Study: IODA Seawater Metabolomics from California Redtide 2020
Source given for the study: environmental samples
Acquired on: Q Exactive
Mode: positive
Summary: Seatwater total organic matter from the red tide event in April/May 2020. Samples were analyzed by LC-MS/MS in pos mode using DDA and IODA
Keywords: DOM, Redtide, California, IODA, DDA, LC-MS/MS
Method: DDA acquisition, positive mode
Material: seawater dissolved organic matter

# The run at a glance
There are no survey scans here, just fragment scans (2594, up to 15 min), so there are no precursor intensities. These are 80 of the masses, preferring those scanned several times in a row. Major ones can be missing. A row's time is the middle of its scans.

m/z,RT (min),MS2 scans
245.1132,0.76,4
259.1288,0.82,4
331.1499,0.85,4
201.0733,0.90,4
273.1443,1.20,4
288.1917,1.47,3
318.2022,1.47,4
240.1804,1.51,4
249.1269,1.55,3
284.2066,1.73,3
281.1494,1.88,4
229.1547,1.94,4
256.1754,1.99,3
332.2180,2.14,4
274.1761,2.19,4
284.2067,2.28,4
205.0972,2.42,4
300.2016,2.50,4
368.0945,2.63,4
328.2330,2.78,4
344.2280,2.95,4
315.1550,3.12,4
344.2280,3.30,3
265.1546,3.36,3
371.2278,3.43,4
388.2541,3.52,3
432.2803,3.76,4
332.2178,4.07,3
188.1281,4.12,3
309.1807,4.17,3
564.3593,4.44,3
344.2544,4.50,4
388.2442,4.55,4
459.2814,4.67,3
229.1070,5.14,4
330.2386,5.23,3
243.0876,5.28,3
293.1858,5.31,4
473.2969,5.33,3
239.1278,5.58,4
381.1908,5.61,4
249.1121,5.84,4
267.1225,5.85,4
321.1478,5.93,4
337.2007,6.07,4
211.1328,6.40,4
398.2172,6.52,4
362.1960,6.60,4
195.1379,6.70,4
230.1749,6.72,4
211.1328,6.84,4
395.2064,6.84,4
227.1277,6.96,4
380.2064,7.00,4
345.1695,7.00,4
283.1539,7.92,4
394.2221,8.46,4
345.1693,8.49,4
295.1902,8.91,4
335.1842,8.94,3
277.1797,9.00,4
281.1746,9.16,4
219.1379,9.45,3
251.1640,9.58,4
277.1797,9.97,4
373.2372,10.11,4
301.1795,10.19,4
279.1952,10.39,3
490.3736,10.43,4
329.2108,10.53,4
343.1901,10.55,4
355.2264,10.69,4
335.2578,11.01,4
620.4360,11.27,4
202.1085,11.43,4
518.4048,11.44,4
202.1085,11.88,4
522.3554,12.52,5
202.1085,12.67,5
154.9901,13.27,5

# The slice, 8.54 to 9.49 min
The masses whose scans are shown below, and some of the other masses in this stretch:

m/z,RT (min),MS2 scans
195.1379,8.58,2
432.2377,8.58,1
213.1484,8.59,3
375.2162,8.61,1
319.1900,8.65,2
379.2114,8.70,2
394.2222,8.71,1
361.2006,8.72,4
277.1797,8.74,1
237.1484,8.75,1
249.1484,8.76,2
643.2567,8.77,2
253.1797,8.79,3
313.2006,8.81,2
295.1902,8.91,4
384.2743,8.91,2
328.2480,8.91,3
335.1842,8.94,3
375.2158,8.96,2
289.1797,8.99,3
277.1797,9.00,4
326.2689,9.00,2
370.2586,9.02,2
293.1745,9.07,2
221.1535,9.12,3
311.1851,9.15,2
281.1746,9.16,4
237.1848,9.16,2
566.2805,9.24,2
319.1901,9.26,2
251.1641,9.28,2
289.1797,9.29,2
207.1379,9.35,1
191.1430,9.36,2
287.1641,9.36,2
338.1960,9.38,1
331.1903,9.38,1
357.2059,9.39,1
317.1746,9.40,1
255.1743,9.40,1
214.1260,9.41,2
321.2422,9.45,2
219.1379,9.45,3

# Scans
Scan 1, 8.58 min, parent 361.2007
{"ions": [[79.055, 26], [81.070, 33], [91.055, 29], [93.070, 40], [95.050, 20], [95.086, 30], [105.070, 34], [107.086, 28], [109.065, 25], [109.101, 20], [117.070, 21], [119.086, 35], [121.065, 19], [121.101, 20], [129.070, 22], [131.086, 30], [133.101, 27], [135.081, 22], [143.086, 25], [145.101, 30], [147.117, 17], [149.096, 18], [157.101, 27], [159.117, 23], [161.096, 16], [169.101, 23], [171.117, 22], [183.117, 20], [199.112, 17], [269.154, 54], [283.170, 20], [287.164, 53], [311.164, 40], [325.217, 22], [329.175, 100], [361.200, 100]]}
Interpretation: The ion is C21H29O5+.
Peak assignments:
  79.055 C6H7+
  81.070 C6H9+
  91.055 C7H7+
  93.070 C7H9+
  95.050 C6H7O+
  95.086 C7H11+
  105.070 C8H9+
  107.086 C8H11+
  109.065 C7H9O+
  109.101 C8H13+
  117.070 C9H9+
  119.086 C9H11+
  121.065 C8H9O+
  129.070 C10H9+
  143.086 C11H11+
  147.117 C11H15+
  149.096 C10H13O+
  157.101 C12H13+
  159.117 C12H15+
  161.096 C11H13O+
  169.101 C13H13+
  171.117 C13H15+
  183.117 C14H15+
  199.112 C14H15O+
  269.154 C18H21O2+ (C3H8O3 lost)
  283.170 C19H23O2+ (C2H6O3 lost)
  287.164 C18H23O3+ (C3H6O2 lost)
  311.164 C20H23O3+
  329.175 C20H25O4+ (CH4O lost)
  361.200 C21H29O5+ precursor

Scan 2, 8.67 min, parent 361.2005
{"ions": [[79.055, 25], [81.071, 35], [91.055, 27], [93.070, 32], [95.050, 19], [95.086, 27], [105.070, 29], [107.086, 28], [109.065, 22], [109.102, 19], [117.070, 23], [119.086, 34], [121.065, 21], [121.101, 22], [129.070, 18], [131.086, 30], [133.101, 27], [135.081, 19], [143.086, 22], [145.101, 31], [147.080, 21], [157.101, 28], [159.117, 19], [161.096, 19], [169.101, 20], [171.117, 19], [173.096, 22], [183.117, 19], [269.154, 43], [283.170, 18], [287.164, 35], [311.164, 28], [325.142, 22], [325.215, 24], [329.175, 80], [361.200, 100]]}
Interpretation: The ion is C21H29O5+.
Peak assignments:
  79.055 C6H7+
  81.071 C6H9+
  91.055 C7H7+
  93.070 C7H9+
  95.050 C6H7O+
  95.086 C7H11+
  105.070 C8H9+
  107.086 C8H11+
  109.065 C7H9O+
  109.102 C8H13+
  117.070 C9H9+
  119.086 C9H11+
  121.065 C8H9O+
  129.070 C10H9+
  143.086 C11H11+
  147.080 C10H11O+
  157.101 C12H13+
  159.117 C12H15+
  161.096 C11H13O+
  169.101 C13H13+
  171.117 C13H15+
  173.096 C12H13O+
  183.117 C14H15+
  269.154 C18H21O2+ (C3H8O3 lost)
  283.170 C19H23O2+ (C2H6O3 lost)
  287.164 C18H23O3+ (C3H6O2 lost)
  311.164 C20H23O3+
  329.175 C20H25O4+ (CH4O lost)
  361.200 C21H29O5+ precursor

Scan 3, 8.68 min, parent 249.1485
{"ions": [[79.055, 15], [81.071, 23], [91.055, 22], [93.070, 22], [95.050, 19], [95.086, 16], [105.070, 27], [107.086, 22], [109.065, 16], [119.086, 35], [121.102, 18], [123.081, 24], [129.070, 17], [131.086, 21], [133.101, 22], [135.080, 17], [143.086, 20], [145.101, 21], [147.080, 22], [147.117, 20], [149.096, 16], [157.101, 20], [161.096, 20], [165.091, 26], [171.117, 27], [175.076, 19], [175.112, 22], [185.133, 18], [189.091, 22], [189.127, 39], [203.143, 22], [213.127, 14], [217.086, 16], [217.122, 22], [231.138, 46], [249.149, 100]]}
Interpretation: The ion is C15H21O3+.
Peak assignments:
  79.055 C6H7+
  81.071 C6H9+
  91.055 C7H7+
  93.070 C7H9+
  95.050 C6H7O+
  95.086 C7H11+
  105.070 C8H9+
  107.086 C8H11+
  109.065 C7H9O+
  119.086 C9H11+
  129.070 C10H9+
  143.086 C11H11+
  147.080 C10H11O+
  147.117 C11H15+
  149.096 C10H13O+
  157.101 C12H13+ (C3H8O3 lost)
  161.096 C11H13O+ (C4H8O2 lost)
  165.091 C10H13O2+ (C5H8O lost)
  171.117 C13H15+ (C2H6O3 lost)
  175.076 C11H11O2+ (C4H10O lost)
  175.112 C12H15O+ (C3H6O2 lost)
  185.133 C14H17+ (CH2O2 + H2O lost)
  189.091 C12H13O2+ (C3H8O lost)
  189.127 C13H17O+ (C2H4O2 lost)
  203.143 C14H19O+ (CH2O2 lost)
  213.127 C15H17O+ (2 H2O lost)
  217.122 C14H17O2+ (CH4O lost)
  231.138 C15H19O2+ (H2O lost)
  249.149 C15H21O3+ precursor

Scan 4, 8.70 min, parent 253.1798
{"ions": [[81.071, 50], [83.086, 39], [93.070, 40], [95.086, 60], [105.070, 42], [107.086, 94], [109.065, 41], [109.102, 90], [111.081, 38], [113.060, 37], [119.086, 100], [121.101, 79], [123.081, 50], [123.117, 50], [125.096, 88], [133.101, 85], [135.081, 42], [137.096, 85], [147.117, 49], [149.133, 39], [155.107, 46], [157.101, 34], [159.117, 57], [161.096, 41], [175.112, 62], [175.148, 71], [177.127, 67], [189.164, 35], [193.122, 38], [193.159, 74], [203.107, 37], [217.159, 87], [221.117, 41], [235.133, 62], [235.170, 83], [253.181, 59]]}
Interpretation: Level 3: related to the [M+H-H2O]+ ion of 5-hydroxyculmorin, CC1(C)C(O)CCC2(C)C3C(O)CC2(C)C(O)C31, with +O (+15.9949 Da). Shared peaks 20, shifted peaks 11. Ion formula C15H25O3+. The link is tentative.
Peak assignments:
  81.071 C6H9+
  83.086 C6H11+
  93.070 C7H9+
  95.086 C7H11+
  105.070 C8H9+
  107.086 C8H11+
  109.065 C7H9O+
  109.102 C8H13+
  111.081 C7H11O+
  113.060 C6H9O2+
  119.086 C9H11+
  123.117 C9H15+
  125.096 C8H13O+
  137.096 C9H13O+
  147.117 C11H15+
  149.133 C11H17+
  159.117 C12H15+
  175.112 C12H15O+
  175.148 C13H19+ (C2H6O3 lost)
  177.127 C12H17O+ (C3H8O2 lost)
  193.122 C12H17O2+ (C3H8O lost)
  193.159 C13H21O+ (C2H4O2 lost)
  217.159 C15H21O+ (2 H2O lost)
  235.170 C15H23O2+ (H2O lost)
  253.181 C15H25O3+ precursor

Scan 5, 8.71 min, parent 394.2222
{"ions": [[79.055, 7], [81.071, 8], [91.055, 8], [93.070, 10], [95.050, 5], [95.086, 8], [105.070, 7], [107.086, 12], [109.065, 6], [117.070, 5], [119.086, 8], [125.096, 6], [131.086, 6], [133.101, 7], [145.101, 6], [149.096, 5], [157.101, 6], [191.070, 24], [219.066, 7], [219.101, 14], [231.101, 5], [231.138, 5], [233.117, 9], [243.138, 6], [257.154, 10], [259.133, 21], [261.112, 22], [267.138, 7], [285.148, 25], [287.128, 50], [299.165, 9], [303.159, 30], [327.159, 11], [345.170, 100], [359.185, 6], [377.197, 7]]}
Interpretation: Likely formula C21H28O6 ([M+NH4]+, ion C21H32NO6+).
Peak assignments:
  79.055 C6H7+
  81.071 C6H9+
  91.055 C7H7+
  93.070 C7H9+
  95.050 C6H7O+
  95.086 C7H11+
  105.070 C8H9+
  107.086 C8H11+
  109.065 C7H9O+
  117.070 C9H9+
  119.086 C9H11+
  125.096 C8H13O+
  149.096 C10H13O+
  157.101 C12H13+
  191.070 C11H11O3+
  219.066 C12H11O4+
  219.101 C13H15O3+
  231.101 C14H15O3+
  231.138 C15H19O2+
  233.117 C14H17O3+
  243.138 C16H19O2+
  257.154 C17H21O2+
  259.133 C16H19O3+
  261.112 C15H17O4+
  267.138 C18H19O2+
  285.148 C18H21O3+
  299.165 C19H23O3+
  303.159 C18H23O4+ (C3H9NO2 lost)
  327.159 C20H23O4+
  345.170 C20H25O5+
  359.185 C21H27O5+ (H2O + NH3 lost)
  377.197 C21H29O6+ (NH3 lost)

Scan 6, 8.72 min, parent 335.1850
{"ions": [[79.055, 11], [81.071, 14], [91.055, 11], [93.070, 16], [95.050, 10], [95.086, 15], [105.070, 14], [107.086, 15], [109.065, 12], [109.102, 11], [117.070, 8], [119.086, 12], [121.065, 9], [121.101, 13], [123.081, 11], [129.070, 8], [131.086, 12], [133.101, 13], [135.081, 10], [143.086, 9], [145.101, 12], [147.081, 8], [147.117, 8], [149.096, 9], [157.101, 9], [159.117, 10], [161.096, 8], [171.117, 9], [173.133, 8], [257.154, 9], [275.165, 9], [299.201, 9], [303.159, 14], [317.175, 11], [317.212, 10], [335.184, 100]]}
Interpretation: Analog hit: a known compound | CC(=O)OCC(=CC(=O)O)CCC1=C(C)CC(=O)C2C(C)(C)CCCC12C | [M+H]+ | delta -42.0470 | -C3H6. 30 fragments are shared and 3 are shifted. That gives C19H26O5 ([M+H]+). Treat the relationship as a lead only.
Peak assignments:
  79.055 C6H7+
  81.071 C6H9+
  91.055 C7H7+
  93.070 C7H9+
  95.050 C6H7O+
  95.086 C7H11+
  105.070 C8H9+
  107.086 C8H11+
  109.065 C7H9O+
  109.102 C8H13+
  117.070 C9H9+
  119.086 C9H11+
  121.065 C8H9O+
  129.070 C10H9+
  143.086 C11H11+
  147.081 C10H11O+
  147.117 C11H15+
  149.096 C10H13O+
  157.101 C12H13+
  159.117 C12H15+
  161.096 C11H13O+
  171.117 C13H15+
  173.133 C13H17+
  257.154 C17H21O2+ (C2H6O3 lost)
  275.165 C17H23O3+ (C2H4O2 lost)
  335.184 C19H27O5+ precursor

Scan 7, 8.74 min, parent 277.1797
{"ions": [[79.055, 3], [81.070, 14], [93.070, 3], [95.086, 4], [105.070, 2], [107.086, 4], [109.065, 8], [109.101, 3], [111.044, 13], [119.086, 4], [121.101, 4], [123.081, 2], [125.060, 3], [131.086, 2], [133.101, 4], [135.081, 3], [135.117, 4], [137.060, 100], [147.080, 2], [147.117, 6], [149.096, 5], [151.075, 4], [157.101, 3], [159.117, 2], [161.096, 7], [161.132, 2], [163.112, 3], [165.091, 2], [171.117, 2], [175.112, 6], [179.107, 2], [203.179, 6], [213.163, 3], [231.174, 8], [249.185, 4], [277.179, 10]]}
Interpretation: The ion is C17H25O3+.
Peak assignments:
  81.070 C6H9+
  95.086 C7H11+
  109.065 C7H9O+
  111.044 C6H7O2+
  137.060 C8H9O2+
  147.117 C11H15+
  149.096 C10H13O+
  161.096 C11H13O+
  175.112 C12H15O+
  203.179 C15H23+ (C2H2O3 lost)
  231.174 C16H23O+ (CH2O2 lost)
  277.179 C17H25O3+ precursor

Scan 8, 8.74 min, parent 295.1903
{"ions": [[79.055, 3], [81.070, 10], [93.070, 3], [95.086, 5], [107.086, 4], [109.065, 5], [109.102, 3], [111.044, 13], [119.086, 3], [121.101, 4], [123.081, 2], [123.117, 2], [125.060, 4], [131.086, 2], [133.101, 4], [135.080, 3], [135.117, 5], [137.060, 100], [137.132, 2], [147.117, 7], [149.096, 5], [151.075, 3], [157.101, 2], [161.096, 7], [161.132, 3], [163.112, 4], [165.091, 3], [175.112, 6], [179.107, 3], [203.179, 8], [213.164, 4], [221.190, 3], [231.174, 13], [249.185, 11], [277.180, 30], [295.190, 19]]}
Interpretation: The ion is C17H27O4+.
Peak assignments:
  81.070 C6H9+
  95.086 C7H11+
  109.065 C7H9O+
  111.044 C6H7O2+
  135.117 C10H15+
  137.060 C8H9O2+
  147.117 C11H15+
  149.096 C10H13O+
  161.096 C11H13O+
  175.112 C12H15O+
  203.179 C15H23+ (C2H4O4 lost)
  231.174 C16H23O+ (CH2O2 + H2O lost)
  249.185 C16H25O2+ (CH2O2 lost)
  277.180 C17H25O3+ (H2O lost)
  295.190 C17H27O4+ precursor

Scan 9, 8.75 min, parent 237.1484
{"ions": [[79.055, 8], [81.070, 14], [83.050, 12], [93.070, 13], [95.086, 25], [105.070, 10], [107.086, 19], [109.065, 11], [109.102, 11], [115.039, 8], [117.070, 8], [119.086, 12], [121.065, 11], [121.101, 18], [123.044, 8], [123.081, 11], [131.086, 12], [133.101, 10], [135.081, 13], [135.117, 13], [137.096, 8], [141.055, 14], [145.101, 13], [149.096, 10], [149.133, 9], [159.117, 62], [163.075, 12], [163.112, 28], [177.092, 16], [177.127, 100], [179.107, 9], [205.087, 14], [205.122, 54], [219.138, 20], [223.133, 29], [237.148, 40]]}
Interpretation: Likely formula C14H20O3 ([M+H]+, ion C14H21O3+).
Peak assignments:
  79.055 C6H7+
  81.070 C6H9+
  83.050 C5H7O+
  93.070 C7H9+
  95.086 C7H11+
  105.070 C8H9+
  107.086 C8H11+
  109.065 C7H9O+
  109.102 C8H13+
  115.039 C5H7O3+
  117.070 C9H9+
  119.086 C9H11+
  121.065 C8H9O+
  123.044 C7H7O2+
  135.117 C10H15+
  137.096 C9H13O+
  141.055 C7H9O3+ (C7H12 lost)
  149.096 C10H13O+ (C4H8O2 lost)
  149.133 C11H17+ (C3H4O3 lost)
  159.117 C12H15+ (C2H6O3 lost)
  163.075 C10H11O2+ (C4H10O lost)
  163.112 C11H15O+ (C3H6O2 lost)
  177.092 C11H13O2+ (C3H8O lost)
  177.127 C12H17O+ (C2H4O2 lost)
  179.107 C11H15O2+ (C3H6O lost)
  205.122 C13H17O2+ (CH4O lost)
  219.138 C14H19O2+ (H2O lost)
  223.133 C13H19O3+ (CH2 lost)
  237.148 C14H21O3+ precursor

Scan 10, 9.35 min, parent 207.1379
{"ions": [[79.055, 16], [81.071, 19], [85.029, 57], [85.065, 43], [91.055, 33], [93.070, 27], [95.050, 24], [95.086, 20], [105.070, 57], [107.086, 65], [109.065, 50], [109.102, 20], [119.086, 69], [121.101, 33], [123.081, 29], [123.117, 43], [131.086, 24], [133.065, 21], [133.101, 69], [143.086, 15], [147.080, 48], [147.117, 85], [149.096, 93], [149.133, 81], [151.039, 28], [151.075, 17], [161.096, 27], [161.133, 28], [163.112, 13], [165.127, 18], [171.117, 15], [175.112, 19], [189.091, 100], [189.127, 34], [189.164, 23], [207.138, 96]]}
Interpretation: The ion is C13H19O2+.
Peak assignments:
  79.055 C6H7+
  81.071 C6H9+
  85.029 C4H5O2+
  85.065 C5H9O+
  91.055 C7H7+
  93.070 C7H9+
  95.050 C6H7O+
  95.086 C7H11+
  105.070 C8H9+
  107.086 C8H11+
  109.065 C7H9O+ (C6H10O lost)
  109.102 C8H13+ (C5H6O2 lost)
  119.086 C9H11+ (C4H8O2 lost)
  123.117 C9H15+ (C4H4O2 lost)
  133.065 C9H9O+ (C4H10O lost)
  143.086 C11H11+
  147.080 C10H11O+ (C3H8O lost)
  147.117 C11H15+ (C2H4O2 lost)
  149.096 C10H13O+ (C3H6O lost)
  149.133 C11H17+ (C2H2O2 lost)
  151.075 C9H11O2+ (C4H8 lost)
  161.096 C11H13O+ (C2H6O lost)
  161.133 C12H17+ (CH2O2 lost)
  163.112 C11H15O+ (C2H4O lost)
  165.127 C11H17O+ (C2H2O lost)
  171.117 C13H15+ (2 H2O lost)
  175.112 C12H15O+ (CH4O lost)
  189.127 C13H17O+ (H2O lost)
  207.138 C13H19O2+ precursor

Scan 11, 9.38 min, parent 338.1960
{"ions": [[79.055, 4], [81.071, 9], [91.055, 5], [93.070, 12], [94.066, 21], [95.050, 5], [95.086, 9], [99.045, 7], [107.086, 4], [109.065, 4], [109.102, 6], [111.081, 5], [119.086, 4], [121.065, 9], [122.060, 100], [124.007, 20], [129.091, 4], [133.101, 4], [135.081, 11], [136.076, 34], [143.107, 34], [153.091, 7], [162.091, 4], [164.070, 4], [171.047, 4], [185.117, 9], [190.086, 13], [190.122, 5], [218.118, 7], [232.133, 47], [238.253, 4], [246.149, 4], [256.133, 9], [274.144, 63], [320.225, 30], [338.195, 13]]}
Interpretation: Likely formula C18H27NO5 ([M+H]+, ion C18H28NO5+).
Peak assignments:
  81.071 C6H9+
  91.055 C7H7+
  93.070 C7H9+
  94.066 C6H8N+
  95.050 C6H7O+
  95.086 C7H11+
  99.045 C5H7O2+
  107.086 C8H11+
  109.065 C7H9O+
  109.102 C8H13+
  111.081 C7H11O+
  121.065 C8H9O+
  122.060 C7H8NO+
  136.076 C8H10NO+
  143.107 C8H15O2+
  153.091 C9H13O2+
  162.091 C10H12NO+
  164.070 C9H10NO2+
  185.117 C10H17O3+
  190.086 C11H12NO2+
  190.122 C12H16NO+
  218.118 C13H16NO2+
  232.133 C14H18NO2+
  256.133 C16H18NO2+
  274.144 C16H20NO3+
  338.195 C18H28NO5+ precursor

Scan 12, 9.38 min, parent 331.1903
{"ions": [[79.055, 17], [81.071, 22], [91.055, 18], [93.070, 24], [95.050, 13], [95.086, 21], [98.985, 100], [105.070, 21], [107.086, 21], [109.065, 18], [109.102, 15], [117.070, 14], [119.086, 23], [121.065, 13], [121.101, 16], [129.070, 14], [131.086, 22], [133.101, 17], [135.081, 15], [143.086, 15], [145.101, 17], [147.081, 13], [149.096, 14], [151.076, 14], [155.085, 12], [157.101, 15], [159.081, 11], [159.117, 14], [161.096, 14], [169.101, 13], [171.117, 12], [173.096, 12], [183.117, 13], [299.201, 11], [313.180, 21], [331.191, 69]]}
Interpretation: The ion is C20H27O4+.
Peak assignments:
  79.055 C6H7+
  81.071 C6H9+
  91.055 C7H7+
  93.070 C7H9+
  95.050 C6H7O+
  95.086 C7H11+
  105.070 C8H9+
  107.086 C8H11+
  109.065 C7H9O+
  109.102 C8H13+
  117.070 C9H9+
  119.086 C9H11+
  121.065 C8H9O+
  129.070 C10H9+
  143.086 C11H11+
  147.081 C10H11O+
  149.096 C10H13O+
  151.076 C9H11O2+
  155.085 C12H11+
  157.101 C12H13+
  159.081 C11H11O+
  159.117 C12H15+
  161.096 C11H13O+
  169.101 C13H13+
  171.117 C13H15+
  173.096 C12H13O+
  183.117 C14H15+
  313.180 C20H25O3+ (H2O lost)
  331.191 C20H27O4+ precursor

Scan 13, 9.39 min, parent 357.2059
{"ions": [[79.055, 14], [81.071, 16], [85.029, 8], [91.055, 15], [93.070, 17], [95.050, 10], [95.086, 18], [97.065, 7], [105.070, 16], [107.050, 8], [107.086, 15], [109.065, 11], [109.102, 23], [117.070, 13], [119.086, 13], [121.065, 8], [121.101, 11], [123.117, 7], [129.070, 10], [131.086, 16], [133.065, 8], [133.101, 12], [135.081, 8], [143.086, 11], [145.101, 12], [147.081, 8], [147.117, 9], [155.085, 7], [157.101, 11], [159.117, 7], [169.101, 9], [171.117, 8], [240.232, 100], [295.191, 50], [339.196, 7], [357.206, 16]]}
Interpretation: The ion is C22H29O4+.
Peak assignments:
  79.055 C6H7+
  81.071 C6H9+
  85.029 C4H5O2+
  91.055 C7H7+
  93.070 C7H9+
  95.050 C6H7O+
  95.086 C7H11+
  97.065 C6H9O+
  105.070 C8H9+
  107.050 C7H7O+
  107.086 C8H11+
  109.065 C7H9O+
  109.102 C8H13+
  117.070 C9H9+
  119.086 C9H11+
  121.065 C8H9O+
  123.117 C9H15+
  129.070 C10H9+
  133.065 C9H9O+
  143.086 C11H11+
  147.081 C10H11O+
  147.117 C11H15+
  155.085 C12H11+
  157.101 C12H13+
  159.117 C12H15+
  169.101 C13H13+
  171.117 C13H15+
  339.196 C22H27O3+ (H2O lost)
  357.206 C22H29O4+ precursor

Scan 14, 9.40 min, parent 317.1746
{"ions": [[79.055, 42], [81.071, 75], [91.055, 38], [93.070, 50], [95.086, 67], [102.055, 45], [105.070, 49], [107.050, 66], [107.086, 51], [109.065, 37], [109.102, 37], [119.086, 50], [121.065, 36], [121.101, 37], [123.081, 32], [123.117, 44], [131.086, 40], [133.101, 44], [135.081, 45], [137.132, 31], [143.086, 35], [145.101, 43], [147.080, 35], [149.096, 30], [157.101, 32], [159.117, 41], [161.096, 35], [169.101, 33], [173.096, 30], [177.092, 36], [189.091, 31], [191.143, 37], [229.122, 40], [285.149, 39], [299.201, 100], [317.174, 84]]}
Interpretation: The ion is C19H25O4+.
Peak assignments:
  79.055 C6H7+
  81.071 C6H9+
  91.055 C7H7+
  93.070 C7H9+
  95.086 C7H11+
  105.070 C8H9+
  107.050 C7H7O+
  107.086 C8H11+
  109.065 C7H9O+
  109.102 C8H13+
  119.086 C9H11+
  121.065 C8H9O+
  123.117 C9H15+
  137.132 C10H17+
  143.086 C11H11+
  147.080 C10H11O+
  149.096 C10H13O+
  157.101 C12H13+
  159.117 C12H15+
  161.096 C11H13O+
  169.101 C13H13+
  173.096 C12H13O+
  177.092 C11H13O2+
  189.091 C12H13O2+
  191.143 C13H19O+
  229.122 C15H17O2+ (C4H8O2 lost)
  285.149 C18H21O3+ (CH4O lost)
  317.174 C19H25O4+ precursor

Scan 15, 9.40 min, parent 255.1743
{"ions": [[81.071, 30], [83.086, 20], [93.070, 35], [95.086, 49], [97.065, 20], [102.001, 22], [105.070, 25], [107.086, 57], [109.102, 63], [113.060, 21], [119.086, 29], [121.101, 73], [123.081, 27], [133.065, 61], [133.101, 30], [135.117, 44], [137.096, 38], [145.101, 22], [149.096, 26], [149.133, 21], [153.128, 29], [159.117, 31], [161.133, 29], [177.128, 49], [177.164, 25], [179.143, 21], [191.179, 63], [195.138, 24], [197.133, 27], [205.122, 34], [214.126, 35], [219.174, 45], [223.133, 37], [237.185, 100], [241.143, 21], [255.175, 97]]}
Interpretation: Best ion formula, uncertain: C18H23O+.
Peak assignments:
  81.071 C6H9+
  83.086 C6H11+
  93.070 C7H9+
  95.086 C7H11+
  97.065 C6H9O+
  105.070 C8H9+
  107.086 C8H11+
  109.102 C8H13+
  119.086 C9H11+
  133.065 C9H9O+
  135.117 C10H15+
  137.096 C9H13O+
  149.096 C10H13O+
  149.133 C11H17+
  153.128 C10H17O+
  159.117 C12H15+ (C6H8O lost)
  161.133 C12H17+ (C6H6O lost)
  177.128 C12H17O+ (C6H6 lost)
  179.143 C12H19O+ (C6H4 lost)
  197.133 C15H17+ (C3H6O lost)
  255.175 C18H23O+ precursor

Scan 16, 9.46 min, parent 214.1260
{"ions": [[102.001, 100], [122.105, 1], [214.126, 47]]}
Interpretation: [M+H]+ of C11H19NOS; probably Octhilinone, CCCCCCCCn1sccc1=O or a near isomer.
Structure candidates for C11H19NOS [M+H]+, most likely first:
  Octhilinone, CCCCCCCCn1sccc1=O (49%)
  none of these (51%)
Peak assignments:
  102.001 C3H4NOS+
  214.126 C11H20NOS+ precursor

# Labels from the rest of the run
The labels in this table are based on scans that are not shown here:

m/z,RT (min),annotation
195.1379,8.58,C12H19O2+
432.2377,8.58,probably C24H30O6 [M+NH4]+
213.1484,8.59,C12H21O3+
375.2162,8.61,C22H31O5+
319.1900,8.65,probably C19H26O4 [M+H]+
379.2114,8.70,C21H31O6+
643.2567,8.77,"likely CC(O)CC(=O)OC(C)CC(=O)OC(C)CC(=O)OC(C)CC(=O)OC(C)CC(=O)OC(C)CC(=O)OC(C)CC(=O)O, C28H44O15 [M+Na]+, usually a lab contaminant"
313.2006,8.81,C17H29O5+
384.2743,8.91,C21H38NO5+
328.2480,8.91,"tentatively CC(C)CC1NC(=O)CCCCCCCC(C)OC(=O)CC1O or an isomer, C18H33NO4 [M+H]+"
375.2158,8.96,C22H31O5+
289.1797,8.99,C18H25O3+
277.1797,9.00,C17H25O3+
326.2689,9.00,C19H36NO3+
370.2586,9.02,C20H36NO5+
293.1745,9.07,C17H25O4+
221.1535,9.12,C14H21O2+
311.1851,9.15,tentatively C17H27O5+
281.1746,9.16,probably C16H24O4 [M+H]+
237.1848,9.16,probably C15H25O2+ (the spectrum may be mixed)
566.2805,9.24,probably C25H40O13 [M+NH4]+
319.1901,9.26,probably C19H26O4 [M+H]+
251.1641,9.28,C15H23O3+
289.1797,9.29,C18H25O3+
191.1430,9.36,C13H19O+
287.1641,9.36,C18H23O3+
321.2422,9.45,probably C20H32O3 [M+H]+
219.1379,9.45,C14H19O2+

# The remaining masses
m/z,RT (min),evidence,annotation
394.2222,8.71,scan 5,probably C21H28O6 [M+NH4]+
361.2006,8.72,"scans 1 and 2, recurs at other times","C21H29O5+ (perhaps background, or a peak's tail)"
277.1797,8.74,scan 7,C17H25O3+
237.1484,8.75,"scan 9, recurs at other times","probably C14H20O3 [M+H]+ (perhaps background, or a peak's tail)"
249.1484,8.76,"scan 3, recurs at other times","C15H21O3+ (perhaps background, or a peak's tail)"
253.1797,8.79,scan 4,C15H25O3+
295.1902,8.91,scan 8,C17H27O4+
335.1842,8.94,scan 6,probably C19H26O5 [M+H]+
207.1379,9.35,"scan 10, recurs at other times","C13H19O2+ (perhaps background, or a peak's tail)"
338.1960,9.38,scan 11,probably C18H27NO5 [M+H]+
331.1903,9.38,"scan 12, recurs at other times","C20H27O4+ (perhaps background, or a peak's tail)"
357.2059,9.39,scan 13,C22H29O4+
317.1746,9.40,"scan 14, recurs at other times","C19H25O4+ (perhaps background, or a peak's tail)"
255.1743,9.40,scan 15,tentatively C18H23O+
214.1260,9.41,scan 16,"likely Octhilinone or an isomer, C11H19NOS [M+H]+, usually a lab contaminant"